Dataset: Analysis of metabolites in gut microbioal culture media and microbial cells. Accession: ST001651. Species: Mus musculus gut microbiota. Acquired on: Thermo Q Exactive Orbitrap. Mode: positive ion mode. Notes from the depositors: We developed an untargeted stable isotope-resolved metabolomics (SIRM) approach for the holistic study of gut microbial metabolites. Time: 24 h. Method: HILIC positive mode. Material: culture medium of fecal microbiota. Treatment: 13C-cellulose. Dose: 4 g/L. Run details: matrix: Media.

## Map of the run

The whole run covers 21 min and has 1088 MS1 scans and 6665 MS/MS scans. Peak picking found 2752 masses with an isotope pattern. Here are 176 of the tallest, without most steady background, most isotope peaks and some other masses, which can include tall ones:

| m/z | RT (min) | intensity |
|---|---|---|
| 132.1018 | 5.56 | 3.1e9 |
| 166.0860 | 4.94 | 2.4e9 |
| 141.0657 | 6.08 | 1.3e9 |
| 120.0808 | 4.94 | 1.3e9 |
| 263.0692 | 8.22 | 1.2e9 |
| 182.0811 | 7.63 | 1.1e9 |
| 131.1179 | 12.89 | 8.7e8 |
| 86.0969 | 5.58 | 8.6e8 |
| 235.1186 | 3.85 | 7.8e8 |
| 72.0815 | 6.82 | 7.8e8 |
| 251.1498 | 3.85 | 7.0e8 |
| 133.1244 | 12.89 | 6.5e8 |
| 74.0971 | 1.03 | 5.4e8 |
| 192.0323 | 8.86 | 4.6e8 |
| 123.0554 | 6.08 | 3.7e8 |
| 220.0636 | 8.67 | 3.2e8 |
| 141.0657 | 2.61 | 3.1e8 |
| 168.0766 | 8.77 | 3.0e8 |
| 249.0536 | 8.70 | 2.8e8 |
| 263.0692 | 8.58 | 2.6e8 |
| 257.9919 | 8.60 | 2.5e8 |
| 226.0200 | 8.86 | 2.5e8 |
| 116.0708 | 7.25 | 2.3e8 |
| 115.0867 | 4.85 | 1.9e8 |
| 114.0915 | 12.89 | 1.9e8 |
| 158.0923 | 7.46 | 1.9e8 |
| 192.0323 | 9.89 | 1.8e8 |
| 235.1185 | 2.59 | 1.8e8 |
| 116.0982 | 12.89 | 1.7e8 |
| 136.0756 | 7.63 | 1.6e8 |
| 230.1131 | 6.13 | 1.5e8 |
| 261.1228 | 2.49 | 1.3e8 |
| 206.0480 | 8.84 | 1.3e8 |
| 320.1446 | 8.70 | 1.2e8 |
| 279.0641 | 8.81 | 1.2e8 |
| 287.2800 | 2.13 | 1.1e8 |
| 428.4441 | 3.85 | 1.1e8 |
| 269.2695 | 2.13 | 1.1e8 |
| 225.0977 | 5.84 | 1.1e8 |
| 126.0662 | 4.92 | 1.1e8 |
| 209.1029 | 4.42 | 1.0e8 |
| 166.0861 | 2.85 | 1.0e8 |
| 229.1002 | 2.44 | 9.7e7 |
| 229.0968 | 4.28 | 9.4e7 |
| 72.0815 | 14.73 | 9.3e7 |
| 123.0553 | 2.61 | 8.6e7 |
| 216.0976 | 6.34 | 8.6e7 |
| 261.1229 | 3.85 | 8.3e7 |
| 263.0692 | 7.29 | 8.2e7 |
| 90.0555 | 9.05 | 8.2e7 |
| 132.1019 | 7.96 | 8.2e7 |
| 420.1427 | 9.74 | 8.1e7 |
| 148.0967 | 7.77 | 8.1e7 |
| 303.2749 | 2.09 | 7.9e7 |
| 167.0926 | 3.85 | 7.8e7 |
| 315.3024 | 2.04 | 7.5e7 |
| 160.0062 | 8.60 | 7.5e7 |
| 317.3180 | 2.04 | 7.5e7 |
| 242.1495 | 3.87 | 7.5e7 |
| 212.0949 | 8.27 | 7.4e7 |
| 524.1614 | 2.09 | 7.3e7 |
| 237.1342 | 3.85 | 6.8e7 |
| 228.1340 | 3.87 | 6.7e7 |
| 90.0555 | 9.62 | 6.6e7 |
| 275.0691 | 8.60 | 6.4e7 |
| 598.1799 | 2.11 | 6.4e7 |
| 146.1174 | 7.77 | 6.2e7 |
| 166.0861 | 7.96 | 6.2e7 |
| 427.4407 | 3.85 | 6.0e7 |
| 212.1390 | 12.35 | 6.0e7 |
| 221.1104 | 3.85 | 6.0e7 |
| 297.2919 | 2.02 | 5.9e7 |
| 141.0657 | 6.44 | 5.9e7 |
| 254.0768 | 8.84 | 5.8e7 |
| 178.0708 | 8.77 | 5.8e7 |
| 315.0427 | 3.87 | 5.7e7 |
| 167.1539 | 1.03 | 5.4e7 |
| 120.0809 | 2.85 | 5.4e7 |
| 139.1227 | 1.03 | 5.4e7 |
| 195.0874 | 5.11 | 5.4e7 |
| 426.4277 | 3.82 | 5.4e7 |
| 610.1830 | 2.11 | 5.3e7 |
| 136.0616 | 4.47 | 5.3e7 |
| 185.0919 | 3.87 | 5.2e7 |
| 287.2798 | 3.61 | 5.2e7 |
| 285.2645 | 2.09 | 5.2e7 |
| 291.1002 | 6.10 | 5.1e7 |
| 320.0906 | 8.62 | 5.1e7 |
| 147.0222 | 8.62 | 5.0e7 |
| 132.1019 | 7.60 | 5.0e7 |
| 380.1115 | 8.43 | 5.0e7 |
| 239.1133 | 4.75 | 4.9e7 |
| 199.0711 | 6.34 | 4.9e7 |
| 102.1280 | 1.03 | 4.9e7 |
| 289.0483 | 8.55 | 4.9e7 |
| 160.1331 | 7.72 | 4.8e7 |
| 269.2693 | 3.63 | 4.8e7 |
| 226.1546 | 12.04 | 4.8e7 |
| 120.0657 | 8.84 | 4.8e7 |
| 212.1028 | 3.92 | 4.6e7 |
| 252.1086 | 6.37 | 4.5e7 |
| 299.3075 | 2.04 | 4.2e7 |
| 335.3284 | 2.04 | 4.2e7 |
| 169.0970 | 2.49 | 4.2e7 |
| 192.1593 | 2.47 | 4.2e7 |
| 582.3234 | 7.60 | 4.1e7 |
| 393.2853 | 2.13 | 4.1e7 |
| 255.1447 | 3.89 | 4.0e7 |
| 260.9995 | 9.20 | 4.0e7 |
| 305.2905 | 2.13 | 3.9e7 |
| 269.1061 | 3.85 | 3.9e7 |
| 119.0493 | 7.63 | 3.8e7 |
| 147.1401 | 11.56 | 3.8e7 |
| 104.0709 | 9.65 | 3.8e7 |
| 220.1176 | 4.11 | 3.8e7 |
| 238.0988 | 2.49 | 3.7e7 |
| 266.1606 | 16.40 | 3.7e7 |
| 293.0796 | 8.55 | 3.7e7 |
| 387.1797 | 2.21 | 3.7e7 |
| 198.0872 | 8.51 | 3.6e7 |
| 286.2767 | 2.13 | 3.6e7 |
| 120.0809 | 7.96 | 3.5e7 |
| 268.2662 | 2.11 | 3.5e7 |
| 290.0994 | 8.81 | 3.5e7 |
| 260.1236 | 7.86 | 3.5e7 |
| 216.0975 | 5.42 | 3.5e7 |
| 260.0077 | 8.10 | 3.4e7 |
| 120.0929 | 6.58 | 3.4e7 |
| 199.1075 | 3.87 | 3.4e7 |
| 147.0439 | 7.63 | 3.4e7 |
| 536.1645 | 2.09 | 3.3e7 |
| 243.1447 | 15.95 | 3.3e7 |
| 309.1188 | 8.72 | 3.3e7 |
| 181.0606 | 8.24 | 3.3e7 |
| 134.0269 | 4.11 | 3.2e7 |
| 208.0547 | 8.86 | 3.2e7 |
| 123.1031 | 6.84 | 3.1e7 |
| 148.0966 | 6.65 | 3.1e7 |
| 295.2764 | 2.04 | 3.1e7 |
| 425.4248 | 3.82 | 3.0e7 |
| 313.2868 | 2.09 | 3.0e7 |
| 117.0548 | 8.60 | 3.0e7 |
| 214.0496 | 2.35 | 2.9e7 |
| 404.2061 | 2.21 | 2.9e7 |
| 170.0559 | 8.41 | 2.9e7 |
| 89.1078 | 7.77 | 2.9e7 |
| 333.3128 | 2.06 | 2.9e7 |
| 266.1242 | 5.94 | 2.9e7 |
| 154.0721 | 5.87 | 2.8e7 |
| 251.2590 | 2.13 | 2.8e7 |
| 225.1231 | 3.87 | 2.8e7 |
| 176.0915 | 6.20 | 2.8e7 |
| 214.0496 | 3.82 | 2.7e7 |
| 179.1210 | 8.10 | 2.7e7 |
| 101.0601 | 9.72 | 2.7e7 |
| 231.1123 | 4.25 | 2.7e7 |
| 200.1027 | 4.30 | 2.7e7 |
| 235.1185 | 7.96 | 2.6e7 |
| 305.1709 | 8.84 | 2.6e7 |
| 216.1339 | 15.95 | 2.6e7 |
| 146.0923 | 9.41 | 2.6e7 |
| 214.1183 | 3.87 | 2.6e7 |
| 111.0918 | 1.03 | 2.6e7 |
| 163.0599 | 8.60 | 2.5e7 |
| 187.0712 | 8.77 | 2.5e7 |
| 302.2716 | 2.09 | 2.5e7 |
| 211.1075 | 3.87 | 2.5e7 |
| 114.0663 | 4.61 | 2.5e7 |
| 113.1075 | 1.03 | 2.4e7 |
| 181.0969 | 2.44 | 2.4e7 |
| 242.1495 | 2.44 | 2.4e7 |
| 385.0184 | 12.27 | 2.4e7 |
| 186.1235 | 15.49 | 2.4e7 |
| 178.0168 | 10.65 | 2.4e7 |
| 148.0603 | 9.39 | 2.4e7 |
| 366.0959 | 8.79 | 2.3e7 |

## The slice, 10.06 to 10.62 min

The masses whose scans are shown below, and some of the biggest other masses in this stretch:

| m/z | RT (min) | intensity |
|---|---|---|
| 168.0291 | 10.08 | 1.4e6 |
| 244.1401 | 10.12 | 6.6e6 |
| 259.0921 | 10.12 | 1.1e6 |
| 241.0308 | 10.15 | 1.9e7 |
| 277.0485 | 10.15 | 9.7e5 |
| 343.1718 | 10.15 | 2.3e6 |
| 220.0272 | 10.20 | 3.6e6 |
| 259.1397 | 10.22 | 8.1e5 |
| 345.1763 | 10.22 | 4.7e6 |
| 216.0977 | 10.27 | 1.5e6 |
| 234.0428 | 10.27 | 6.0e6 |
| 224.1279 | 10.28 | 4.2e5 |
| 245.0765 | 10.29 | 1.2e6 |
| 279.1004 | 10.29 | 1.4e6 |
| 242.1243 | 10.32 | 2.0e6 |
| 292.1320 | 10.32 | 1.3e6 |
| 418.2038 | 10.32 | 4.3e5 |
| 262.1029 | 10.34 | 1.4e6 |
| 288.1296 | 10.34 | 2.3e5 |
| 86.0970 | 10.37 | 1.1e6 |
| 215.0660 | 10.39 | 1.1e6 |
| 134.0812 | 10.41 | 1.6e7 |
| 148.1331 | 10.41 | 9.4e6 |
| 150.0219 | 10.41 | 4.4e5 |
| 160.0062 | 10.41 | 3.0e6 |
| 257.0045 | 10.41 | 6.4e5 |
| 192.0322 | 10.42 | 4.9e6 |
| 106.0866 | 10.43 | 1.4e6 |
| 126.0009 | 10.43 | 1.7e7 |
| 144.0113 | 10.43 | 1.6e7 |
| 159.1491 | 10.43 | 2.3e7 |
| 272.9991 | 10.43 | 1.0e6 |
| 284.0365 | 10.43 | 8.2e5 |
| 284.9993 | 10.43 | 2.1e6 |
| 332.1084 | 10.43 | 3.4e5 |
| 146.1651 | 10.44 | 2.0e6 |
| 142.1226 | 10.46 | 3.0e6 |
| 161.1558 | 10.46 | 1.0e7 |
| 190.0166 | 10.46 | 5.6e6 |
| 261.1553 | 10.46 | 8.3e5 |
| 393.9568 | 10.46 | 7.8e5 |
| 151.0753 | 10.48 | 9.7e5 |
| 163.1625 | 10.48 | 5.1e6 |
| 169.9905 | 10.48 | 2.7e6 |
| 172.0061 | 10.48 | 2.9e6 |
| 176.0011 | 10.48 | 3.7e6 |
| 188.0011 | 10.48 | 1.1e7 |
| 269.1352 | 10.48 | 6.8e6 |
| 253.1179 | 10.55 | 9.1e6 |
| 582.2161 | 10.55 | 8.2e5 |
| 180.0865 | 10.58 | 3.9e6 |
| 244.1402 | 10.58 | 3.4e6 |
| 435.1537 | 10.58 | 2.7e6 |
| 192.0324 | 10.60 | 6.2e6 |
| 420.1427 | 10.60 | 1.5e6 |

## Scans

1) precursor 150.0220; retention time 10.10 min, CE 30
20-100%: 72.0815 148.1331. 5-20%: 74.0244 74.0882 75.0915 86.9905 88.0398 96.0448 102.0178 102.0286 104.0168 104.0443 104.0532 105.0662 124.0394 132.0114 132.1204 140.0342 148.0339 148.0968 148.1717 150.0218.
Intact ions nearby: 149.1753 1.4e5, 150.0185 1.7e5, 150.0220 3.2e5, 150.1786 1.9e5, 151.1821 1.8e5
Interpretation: Fragments with one fitting formula: 88.0398 C3H6NO2+, 74.0244 C2H4NO2+. The spectrum may be mixed.

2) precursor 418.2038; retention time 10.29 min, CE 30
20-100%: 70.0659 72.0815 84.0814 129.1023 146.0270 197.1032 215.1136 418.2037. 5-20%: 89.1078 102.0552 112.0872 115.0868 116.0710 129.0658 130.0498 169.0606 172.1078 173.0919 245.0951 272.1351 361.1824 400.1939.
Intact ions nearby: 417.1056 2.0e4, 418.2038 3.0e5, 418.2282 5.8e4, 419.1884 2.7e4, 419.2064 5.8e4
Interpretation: Precursor loses H2O to 400.1939. Fragments with one fitting formula: 173.0919 C7H13N2O3+, 172.1078 C7H14N3O2+, 169.0606 C7H9N2O3+, 130.0498 C5H8NO3+, 129.1023 C6H13N2O+, 129.0658 C5H9N2O2+, 116.0710 C5H10NO2+, 115.0868 C5H11N2O+, 112.0872 C5H10N3+, 102.0552 C4H8NO2+, 89.1078 C4H13N2+, 84.0814 C5H10N+, 72.0815 C4H10N+, 70.0659 C4H8N+. Commonly read as 84.0814 (lysine or pipecolate immonium), 70.0659 (proline immonium), though other structures fit.

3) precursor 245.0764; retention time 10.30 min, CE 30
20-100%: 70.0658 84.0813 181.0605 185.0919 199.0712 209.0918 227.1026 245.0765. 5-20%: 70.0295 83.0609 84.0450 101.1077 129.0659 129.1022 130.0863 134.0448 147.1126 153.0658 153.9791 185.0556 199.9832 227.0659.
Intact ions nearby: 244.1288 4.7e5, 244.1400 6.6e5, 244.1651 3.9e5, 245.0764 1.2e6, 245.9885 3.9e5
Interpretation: Best ion formula, uncertain: C9H13N2O6+.
Annotated peaks: m/z 245.0765 C9H13N2O6+ precursor; m/z 227.0659 C9H11N2O5+; m/z 199.0712 C8H11N2O4+; m/z 185.0556 C7H9N2O4+; m/z 181.0605 C8H9N2O3+; m/z 153.0658 C7H9N2O2+; m/z 134.0448 C4H8NO4+; m/z 130.0863 C6H12NO2+; m/z 129.1022 C6H13N2O+; m/z 129.0659 C5H9N2O2+; m/z 84.0813 C5H10N+; m/z 84.0450 C4H6NO+; m/z 83.0609 C4H7N2+; m/z 70.0658 C4H8N+; m/z 70.0295 C3H4NO+

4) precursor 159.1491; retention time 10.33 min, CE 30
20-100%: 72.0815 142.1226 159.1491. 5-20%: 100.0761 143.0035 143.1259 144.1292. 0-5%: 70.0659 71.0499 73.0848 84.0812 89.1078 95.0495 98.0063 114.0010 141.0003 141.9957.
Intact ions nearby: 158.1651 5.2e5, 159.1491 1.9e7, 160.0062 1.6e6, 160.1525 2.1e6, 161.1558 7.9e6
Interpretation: Likely formula C8H18N2O ([M+H]+, ion C8H19N2O+). Likely class: Carboximidic acids and derivatives.
Chance of each structure for C8H18N2O [M+H]+: CCC=C(O)NCCCCN (in silico) (12%); none of these (88%)
Annotated peaks: m/z 159.1491 C8H19N2O+ precursor; m/z 142.1226 C8H16NO+; m/z 100.0761 C5H10NO+; m/z 72.0815 C4H10N+; m/z 71.0499 C4H7O+

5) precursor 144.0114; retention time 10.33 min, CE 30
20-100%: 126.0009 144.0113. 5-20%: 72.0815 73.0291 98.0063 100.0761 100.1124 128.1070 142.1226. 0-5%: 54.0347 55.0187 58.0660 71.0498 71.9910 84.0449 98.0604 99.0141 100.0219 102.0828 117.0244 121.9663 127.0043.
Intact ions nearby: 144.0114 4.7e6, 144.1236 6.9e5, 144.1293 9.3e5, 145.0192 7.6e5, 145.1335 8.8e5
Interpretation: Best ion formula, uncertain: C5H6NO2S+.
Annotated peaks: m/z 144.0113 C5H6NO2S+ precursor; m/z 126.0009 C5H4NOS+; m/z 100.0219 C4H6NS+; m/z 98.0063 C4H4NS+; m/z 73.0291 C3H5O2+; m/z 71.9910 C2H2NS+; m/z 54.0347 C3H4N+

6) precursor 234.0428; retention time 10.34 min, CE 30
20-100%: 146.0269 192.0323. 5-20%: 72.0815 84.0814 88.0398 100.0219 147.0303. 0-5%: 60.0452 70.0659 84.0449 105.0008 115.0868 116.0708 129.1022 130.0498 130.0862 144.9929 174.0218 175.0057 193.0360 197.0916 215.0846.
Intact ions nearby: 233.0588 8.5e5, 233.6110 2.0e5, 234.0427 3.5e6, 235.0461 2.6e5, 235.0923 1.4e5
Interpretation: Likely formula C8H11NO5S ([M+H]+, ion C8H12NO5S+). Likely class: Carboxylic acids and derivatives.
Chance of each structure for C8H11NO5S [M+H]+: 3-acetyl-2-methyl-1,3-thiazolidine-2,4-dicarboxylic acid, CC(=O)N1C(C(=O)O)CSC1(C)C(=O)O (20%); 2-acetamido-3-[(E)-2-carboxyethenyl]sulfanylpropanoic acid, CC(=O)NC(CSC=CC(=O)O)C(=O)O (3%); none of these (77%)
Annotated peaks: m/z 192.0323 C6H10NO4S+; m/z 146.0269 C5H8NO2S+; m/z 100.0219 C4H6NS+; m/z 88.0398 C3H6NO2+; m/z 84.0814 C5H10N+; m/z 72.0815 C4H10N+

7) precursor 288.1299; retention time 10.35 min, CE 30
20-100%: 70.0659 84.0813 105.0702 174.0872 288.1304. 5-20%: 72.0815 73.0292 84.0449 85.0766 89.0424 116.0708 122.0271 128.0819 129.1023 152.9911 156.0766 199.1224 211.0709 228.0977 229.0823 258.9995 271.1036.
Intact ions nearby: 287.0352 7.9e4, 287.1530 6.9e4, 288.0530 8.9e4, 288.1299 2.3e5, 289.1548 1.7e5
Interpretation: Ion C10H18N5O5+; neutral C10H17N5O5, RDBE 5; structure open.
Annotated peaks: m/z 288.1304 C10H18N5O5+ precursor; m/z 271.1036 C10H15N4O5+; m/z 229.0823 C9H13N2O5+; m/z 228.0977 C9H14N3O4+; m/z 211.0709 C9H11N2O4+; m/z 174.0872 C6H12N3O3+; m/z 156.0766 C6H10N3O2+; m/z 129.1023 C6H13N2O+; m/z 128.0819 C5H10N3O+; m/z 116.0708 C5H10NO2+; m/z 85.0766 C4H9N2+; m/z 84.0813 C5H10N+; m/z 84.0449 C4H6NO+; m/z 73.0292 C3H5O2+; m/z 72.0815 C4H10N+; m/z 70.0659 C4H8N+

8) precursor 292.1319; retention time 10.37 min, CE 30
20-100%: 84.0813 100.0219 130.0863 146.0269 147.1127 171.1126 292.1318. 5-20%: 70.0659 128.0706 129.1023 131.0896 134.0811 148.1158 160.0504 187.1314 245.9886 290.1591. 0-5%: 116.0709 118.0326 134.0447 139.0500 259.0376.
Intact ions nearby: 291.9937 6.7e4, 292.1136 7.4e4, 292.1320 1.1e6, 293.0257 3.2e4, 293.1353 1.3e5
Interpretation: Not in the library, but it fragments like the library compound (NC(CCCCNC(=O)CCC(N)C(=O)O)C(=O)O) offset by +15.9772 = +S -O. Ion C11H22N3O4S+, neutral C11H21N3O4S. The link is tentative.
Annotated peaks: m/z 292.1318 C11H22N3O4S+ precursor; m/z 147.1127 C6H15N2O2+; m/z 146.0269 C5H8NO2S+; m/z 139.0500 C6H7N2O2+; m/z 130.0863 C6H12NO2+; m/z 129.1023 C6H13N2O+; m/z 118.0326 C4H8NOS+; m/z 100.0219 C4H6NS+; m/z 84.0813 C5H10N+; m/z 70.0659 C4H8N+

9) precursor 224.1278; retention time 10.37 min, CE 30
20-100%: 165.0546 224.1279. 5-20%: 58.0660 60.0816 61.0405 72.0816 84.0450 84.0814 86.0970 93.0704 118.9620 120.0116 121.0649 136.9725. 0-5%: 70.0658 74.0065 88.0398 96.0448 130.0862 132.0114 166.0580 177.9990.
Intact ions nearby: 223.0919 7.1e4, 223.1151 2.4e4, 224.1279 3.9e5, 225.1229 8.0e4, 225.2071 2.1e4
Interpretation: Composition C12H18NO3+; not identified further.
Annotated peaks: m/z 224.1279 C12H18NO3+ precursor; m/z 165.0546 C9H9O3+; m/z 130.0862 C6H12NO2+; m/z 121.0649 C8H9O+; m/z 96.0448 C5H6NO+; m/z 93.0704 C7H9+; m/z 88.0398 C3H6NO2+; m/z 86.0970 C5H12N+; m/z 84.0814 C5H10N+; m/z 84.0450 C4H6NO+; m/z 72.0816 C4H10N+; m/z 70.0658 C4H8N+; m/z 60.0816 C3H10N+; m/z 58.0660 C3H8N+

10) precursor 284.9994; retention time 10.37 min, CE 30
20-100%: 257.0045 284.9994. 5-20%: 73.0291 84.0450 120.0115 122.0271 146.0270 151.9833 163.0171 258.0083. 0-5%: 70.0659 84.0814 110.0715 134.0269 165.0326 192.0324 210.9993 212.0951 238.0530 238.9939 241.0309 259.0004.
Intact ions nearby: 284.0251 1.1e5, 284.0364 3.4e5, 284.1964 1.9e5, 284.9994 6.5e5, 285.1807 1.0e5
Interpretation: Formula C10H8N2O4S2 ([M+H]+), rings plus double bonds: 8. No structure assigned.
Annotated peaks: m/z 284.9994 C10H9N2O4S2+ precursor; m/z 257.0045 C9H9N2O3S2+; m/z 84.0450 C4H6NO+; m/z 73.0291 C3H5O2+

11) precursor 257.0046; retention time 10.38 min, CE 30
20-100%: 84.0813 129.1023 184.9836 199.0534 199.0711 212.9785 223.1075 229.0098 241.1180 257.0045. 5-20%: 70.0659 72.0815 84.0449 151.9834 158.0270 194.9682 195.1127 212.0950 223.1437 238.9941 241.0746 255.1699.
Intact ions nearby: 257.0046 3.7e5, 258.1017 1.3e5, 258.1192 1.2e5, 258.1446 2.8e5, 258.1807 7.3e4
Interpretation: Precursor loses H2O to 238.9941, CO to 229.0098.

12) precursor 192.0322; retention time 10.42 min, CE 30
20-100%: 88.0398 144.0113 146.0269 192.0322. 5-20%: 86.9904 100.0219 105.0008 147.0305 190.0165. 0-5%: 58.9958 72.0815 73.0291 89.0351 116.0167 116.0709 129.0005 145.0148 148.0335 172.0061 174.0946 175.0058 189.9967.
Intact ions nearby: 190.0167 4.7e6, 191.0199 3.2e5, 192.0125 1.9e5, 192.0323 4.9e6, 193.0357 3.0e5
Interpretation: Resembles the [M+H]+ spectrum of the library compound (CC(NC(CS)C(=O)O)C(=O)O, m/z 194.0482); the precursor differs by -H2. Likely C6H9NO4S, observed as [M+H]+. The formula is firmer than the structure.
Annotated peaks: m/z 192.0322 C6H10NO4S+ precursor; m/z 146.0269 C5H8NO2S+; m/z 129.0005 C5H5O2S+; m/z 105.0008 C3H5O2S+; m/z 100.0219 C4H6NS+; m/z 88.0398 C3H6NO2+; m/z 86.9904 C3H3OS+; m/z 58.9958 C2H3S+

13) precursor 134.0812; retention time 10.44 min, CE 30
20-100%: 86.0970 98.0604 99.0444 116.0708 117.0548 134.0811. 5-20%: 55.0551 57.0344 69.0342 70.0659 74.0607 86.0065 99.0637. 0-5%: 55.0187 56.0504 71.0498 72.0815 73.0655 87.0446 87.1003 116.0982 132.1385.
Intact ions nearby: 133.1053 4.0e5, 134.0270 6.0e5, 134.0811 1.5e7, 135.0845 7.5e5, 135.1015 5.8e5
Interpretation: Composition C5H12NO3+; not identified further. Likely class: Carboxylic acids and derivatives.
Annotated peaks: m/z 134.0811 C5H12NO3+ precursor; m/z 117.0548 C5H9O3+; m/z 116.0708 C5H10NO2+; m/z 99.0444 C5H7O2+; m/z 98.0604 C5H8NO+; m/z 74.0607 C3H8NO+; m/z 73.0655 C4H9O+; m/z 71.0498 C4H7O+; m/z 70.0659 C4H8N+; m/z 69.0342 C4H5O+; m/z 57.0344 C3H5O+; m/z 55.0551 C4H7+

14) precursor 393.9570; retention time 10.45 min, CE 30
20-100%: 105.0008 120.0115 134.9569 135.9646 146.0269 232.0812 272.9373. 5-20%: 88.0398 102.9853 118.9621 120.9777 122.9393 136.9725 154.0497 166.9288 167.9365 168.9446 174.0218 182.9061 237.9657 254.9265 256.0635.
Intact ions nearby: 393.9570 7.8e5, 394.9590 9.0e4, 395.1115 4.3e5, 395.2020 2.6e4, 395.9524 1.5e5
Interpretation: Fragments with one fitting formula: 88.0398 C3H6NO2+.

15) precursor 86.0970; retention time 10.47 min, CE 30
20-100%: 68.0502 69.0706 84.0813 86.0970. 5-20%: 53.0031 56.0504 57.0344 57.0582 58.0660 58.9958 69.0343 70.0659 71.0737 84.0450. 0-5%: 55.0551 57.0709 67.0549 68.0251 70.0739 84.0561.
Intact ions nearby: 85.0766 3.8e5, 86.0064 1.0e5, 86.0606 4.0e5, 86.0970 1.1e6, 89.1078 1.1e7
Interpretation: Likely formula C5H11N ([M+H]+, ion C5H12N+).

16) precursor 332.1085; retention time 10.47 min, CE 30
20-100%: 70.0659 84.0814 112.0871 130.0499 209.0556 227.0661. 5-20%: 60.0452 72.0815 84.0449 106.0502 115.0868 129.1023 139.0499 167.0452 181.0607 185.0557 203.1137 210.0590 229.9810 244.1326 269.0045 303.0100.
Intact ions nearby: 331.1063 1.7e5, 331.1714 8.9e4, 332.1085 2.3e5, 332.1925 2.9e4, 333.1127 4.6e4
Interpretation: Best ion formula, uncertain: C12H18N3O8+.
Annotated peaks: m/z 227.0661 C9H11N2O5+; m/z 209.0556 C9H9N2O4+; m/z 185.0557 C7H9N2O4+; m/z 181.0607 C8H9N2O3+; m/z 167.0452 C7H7N2O3+; m/z 139.0499 C6H7N2O2+; m/z 130.0499 C5H8NO3+; m/z 129.1023 C6H13N2O+; m/z 115.0868 C5H11N2O+; m/z 112.0871 C5H10N3+; m/z 106.0502 C3H8NO3+; m/z 84.0814 C5H10N+; m/z 84.0449 C4H6NO+; m/z 72.0815 C4H10N+; m/z 70.0659 C4H8N+; m/z 60.0452 C2H6NO+

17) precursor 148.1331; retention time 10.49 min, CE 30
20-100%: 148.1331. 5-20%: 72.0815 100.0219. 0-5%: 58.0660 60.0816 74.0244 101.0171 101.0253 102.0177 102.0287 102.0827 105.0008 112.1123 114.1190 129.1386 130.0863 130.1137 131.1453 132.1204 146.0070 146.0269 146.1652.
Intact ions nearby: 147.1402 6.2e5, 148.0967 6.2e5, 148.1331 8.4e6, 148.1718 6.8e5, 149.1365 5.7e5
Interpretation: Likely formula C7H17NO2 ([M+H]+, ion C7H18NO2+).

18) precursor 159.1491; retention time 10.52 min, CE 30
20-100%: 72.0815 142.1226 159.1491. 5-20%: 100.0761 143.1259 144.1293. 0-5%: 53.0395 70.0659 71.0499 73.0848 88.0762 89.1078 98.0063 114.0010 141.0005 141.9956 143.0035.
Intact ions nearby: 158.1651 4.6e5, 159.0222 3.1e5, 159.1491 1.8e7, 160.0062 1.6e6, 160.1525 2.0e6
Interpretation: Likely formula C8H18N2O ([M+H]+, ion C8H19N2O+). Likely class: Carboximidic acids and derivatives.
Chance of each structure for C8H18N2O [M+H]+: CCC=C(O)NCCCCN (in silico) (12%); none of these (88%)
Annotated peaks: m/z 159.1491 C8H19N2O+ precursor; m/z 142.1226 C8H16NO+; m/z 100.0761 C5H10NO+; m/z 72.0815 C4H10N+

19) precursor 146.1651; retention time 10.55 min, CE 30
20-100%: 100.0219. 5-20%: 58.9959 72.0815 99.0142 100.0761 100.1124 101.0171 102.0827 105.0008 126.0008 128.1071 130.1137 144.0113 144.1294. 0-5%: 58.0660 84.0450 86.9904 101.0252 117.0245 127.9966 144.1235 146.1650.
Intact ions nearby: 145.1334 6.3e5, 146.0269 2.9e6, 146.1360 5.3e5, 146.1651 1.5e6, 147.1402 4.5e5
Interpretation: Composition C7H20N3+; not identified further. Some main peaks are unassigned, so the spectrum may be mixed. The spectrum may be mixed.

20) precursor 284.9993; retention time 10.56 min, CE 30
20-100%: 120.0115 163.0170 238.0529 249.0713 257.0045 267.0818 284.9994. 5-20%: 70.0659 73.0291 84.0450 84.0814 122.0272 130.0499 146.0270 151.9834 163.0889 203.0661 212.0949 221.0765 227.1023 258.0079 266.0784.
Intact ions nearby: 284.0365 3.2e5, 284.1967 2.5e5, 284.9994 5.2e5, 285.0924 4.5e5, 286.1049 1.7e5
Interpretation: Precursor loses CO to 257.0045. Fragments with one fitting formula: 84.0814 C5H10N+, 84.0450 C4H6NO+, 73.0291 C3H5O2+, 70.0659 C4H8N+. The spectrum may be mixed.

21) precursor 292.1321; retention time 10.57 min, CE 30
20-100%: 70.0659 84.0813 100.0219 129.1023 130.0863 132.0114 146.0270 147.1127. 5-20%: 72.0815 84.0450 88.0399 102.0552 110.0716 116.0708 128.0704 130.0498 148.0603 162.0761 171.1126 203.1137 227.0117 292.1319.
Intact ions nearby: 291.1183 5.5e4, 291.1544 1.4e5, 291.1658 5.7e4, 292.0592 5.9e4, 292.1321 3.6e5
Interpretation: Likely formula C11H21N3O4S ([M+H]+, ion C11H22N3O4S+). Likely class: Carboxylic acids and derivatives.
Annotated peaks: m/z 292.1319 C11H22N3O4S+ precursor; m/z 171.1126 C8H15N2O2+; m/z 162.0761 C6H12NO4+; m/z 148.0603 C5H10NO4+; m/z 147.1127 C6H15N2O2+; m/z 146.0270 C5H8NO2S+; m/z 132.0114 C4H6NO2S+; m/z 130.0863 C6H12NO2+; m/z 130.0498 C5H8NO3+; m/z 129.1023 C6H13N2O+; m/z 128.0704 C6H10NO2+; m/z 116.0708 C5H10NO2+; m/z 110.0716 C5H8N3+; m/z 102.0552 C4H8NO2+; m/z 100.0219 C4H6NS+; m/z 88.0399 C3H6NO2+; m/z 84.0813 C5H10N+; m/z 84.0450 C4H6NO+; m/z 72.0815 C4H10N+; m/z 70.0659 C4H8N+

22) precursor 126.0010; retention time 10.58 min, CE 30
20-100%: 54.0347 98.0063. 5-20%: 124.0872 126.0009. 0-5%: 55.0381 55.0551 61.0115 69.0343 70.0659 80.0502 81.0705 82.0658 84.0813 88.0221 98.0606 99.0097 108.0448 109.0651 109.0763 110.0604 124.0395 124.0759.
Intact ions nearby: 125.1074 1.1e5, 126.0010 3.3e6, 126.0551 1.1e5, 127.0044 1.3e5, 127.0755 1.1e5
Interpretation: This mass peaks at the same time as that of scan 5, whose fragments include this mass, so it may be a piece formed before the scan. Going by this scan only: Best ion formula, uncertain: C5H4NOS+. Another ion of the same compound would help confirm this.
Annotated peaks: m/z 126.0009 C5H4NOS+ precursor; m/z 98.0063 C4H4NS+; m/z 54.0347 C3H4N+

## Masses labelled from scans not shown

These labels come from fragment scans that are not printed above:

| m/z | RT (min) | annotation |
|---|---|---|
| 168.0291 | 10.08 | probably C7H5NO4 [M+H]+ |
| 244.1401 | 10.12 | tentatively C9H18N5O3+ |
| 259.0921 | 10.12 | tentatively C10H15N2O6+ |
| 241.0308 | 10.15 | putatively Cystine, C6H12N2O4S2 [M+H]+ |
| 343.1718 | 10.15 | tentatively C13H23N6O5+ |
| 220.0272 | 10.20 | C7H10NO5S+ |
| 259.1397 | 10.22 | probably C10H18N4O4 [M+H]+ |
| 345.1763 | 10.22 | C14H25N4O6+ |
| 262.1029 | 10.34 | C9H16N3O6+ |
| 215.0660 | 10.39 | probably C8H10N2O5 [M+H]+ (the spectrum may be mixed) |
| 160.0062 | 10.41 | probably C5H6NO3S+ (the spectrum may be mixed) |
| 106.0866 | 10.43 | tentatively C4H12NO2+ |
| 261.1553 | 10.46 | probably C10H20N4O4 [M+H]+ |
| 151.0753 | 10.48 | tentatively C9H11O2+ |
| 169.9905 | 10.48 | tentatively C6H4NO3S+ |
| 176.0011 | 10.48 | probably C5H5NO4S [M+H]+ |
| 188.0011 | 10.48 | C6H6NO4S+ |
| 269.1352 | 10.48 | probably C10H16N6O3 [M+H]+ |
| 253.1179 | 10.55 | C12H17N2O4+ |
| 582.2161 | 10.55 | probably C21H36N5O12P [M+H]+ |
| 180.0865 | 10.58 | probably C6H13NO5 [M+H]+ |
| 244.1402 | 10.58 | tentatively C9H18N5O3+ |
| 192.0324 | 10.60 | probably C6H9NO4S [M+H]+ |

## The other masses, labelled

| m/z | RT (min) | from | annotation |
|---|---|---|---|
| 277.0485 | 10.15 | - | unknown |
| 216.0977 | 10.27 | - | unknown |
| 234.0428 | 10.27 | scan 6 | probably C8H11NO5S [M+H]+ |
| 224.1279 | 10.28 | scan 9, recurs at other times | C12H18NO3+ (perhaps background, or a peak's tail) |
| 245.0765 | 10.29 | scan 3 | tentatively C9H13N2O6+ |
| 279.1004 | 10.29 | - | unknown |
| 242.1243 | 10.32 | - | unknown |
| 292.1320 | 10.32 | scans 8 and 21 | probably C11H21N3O4S [M+H]+ |
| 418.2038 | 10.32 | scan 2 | unknown |
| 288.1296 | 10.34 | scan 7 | C10H18N5O5+ |
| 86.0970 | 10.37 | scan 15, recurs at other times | probably C5H11N [M+H]+ (perhaps background, or a peak's tail) |
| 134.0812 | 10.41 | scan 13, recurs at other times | C5H12NO3+ (perhaps background, or a peak's tail) |
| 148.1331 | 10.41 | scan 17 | probably C7H17NO2 [M+H]+ |
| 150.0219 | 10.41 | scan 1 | unknown |
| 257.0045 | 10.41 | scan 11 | unknown |
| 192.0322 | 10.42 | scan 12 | probably C6H9NO4S [M+H]+ |
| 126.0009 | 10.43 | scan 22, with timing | C5H4NOS+, probably an in-source fragment of the molecule that gives 144.0113 (tentatively C5H6NO2S+) |
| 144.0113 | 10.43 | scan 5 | tentatively C5H6NO2S+ |
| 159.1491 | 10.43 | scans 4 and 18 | probably C8H18N2O [M+H]+ |
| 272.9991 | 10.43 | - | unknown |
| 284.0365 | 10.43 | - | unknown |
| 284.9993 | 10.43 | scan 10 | probably C10H8N2O4S2 [M+H]+ |
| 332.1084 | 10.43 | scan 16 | tentatively C12H18N3O8+ |
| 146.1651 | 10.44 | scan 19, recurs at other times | probably C7H20N3+ (the spectrum may be mixed) (perhaps background, or a peak's tail) |
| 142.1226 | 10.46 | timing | probably [M+H-NH3]+ of the molecule that gives 159.1491 (C8H18N2O) |
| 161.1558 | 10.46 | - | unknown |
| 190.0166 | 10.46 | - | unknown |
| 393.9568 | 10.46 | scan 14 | unknown |
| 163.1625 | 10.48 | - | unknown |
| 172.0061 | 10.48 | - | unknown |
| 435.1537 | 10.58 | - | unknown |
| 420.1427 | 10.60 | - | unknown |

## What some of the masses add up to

- At 10.43 min, 2 masses probably come from one molecule, C8H18N2O: 159.1491 [M+H]+ and 142.1226 [M+H-NH3]+.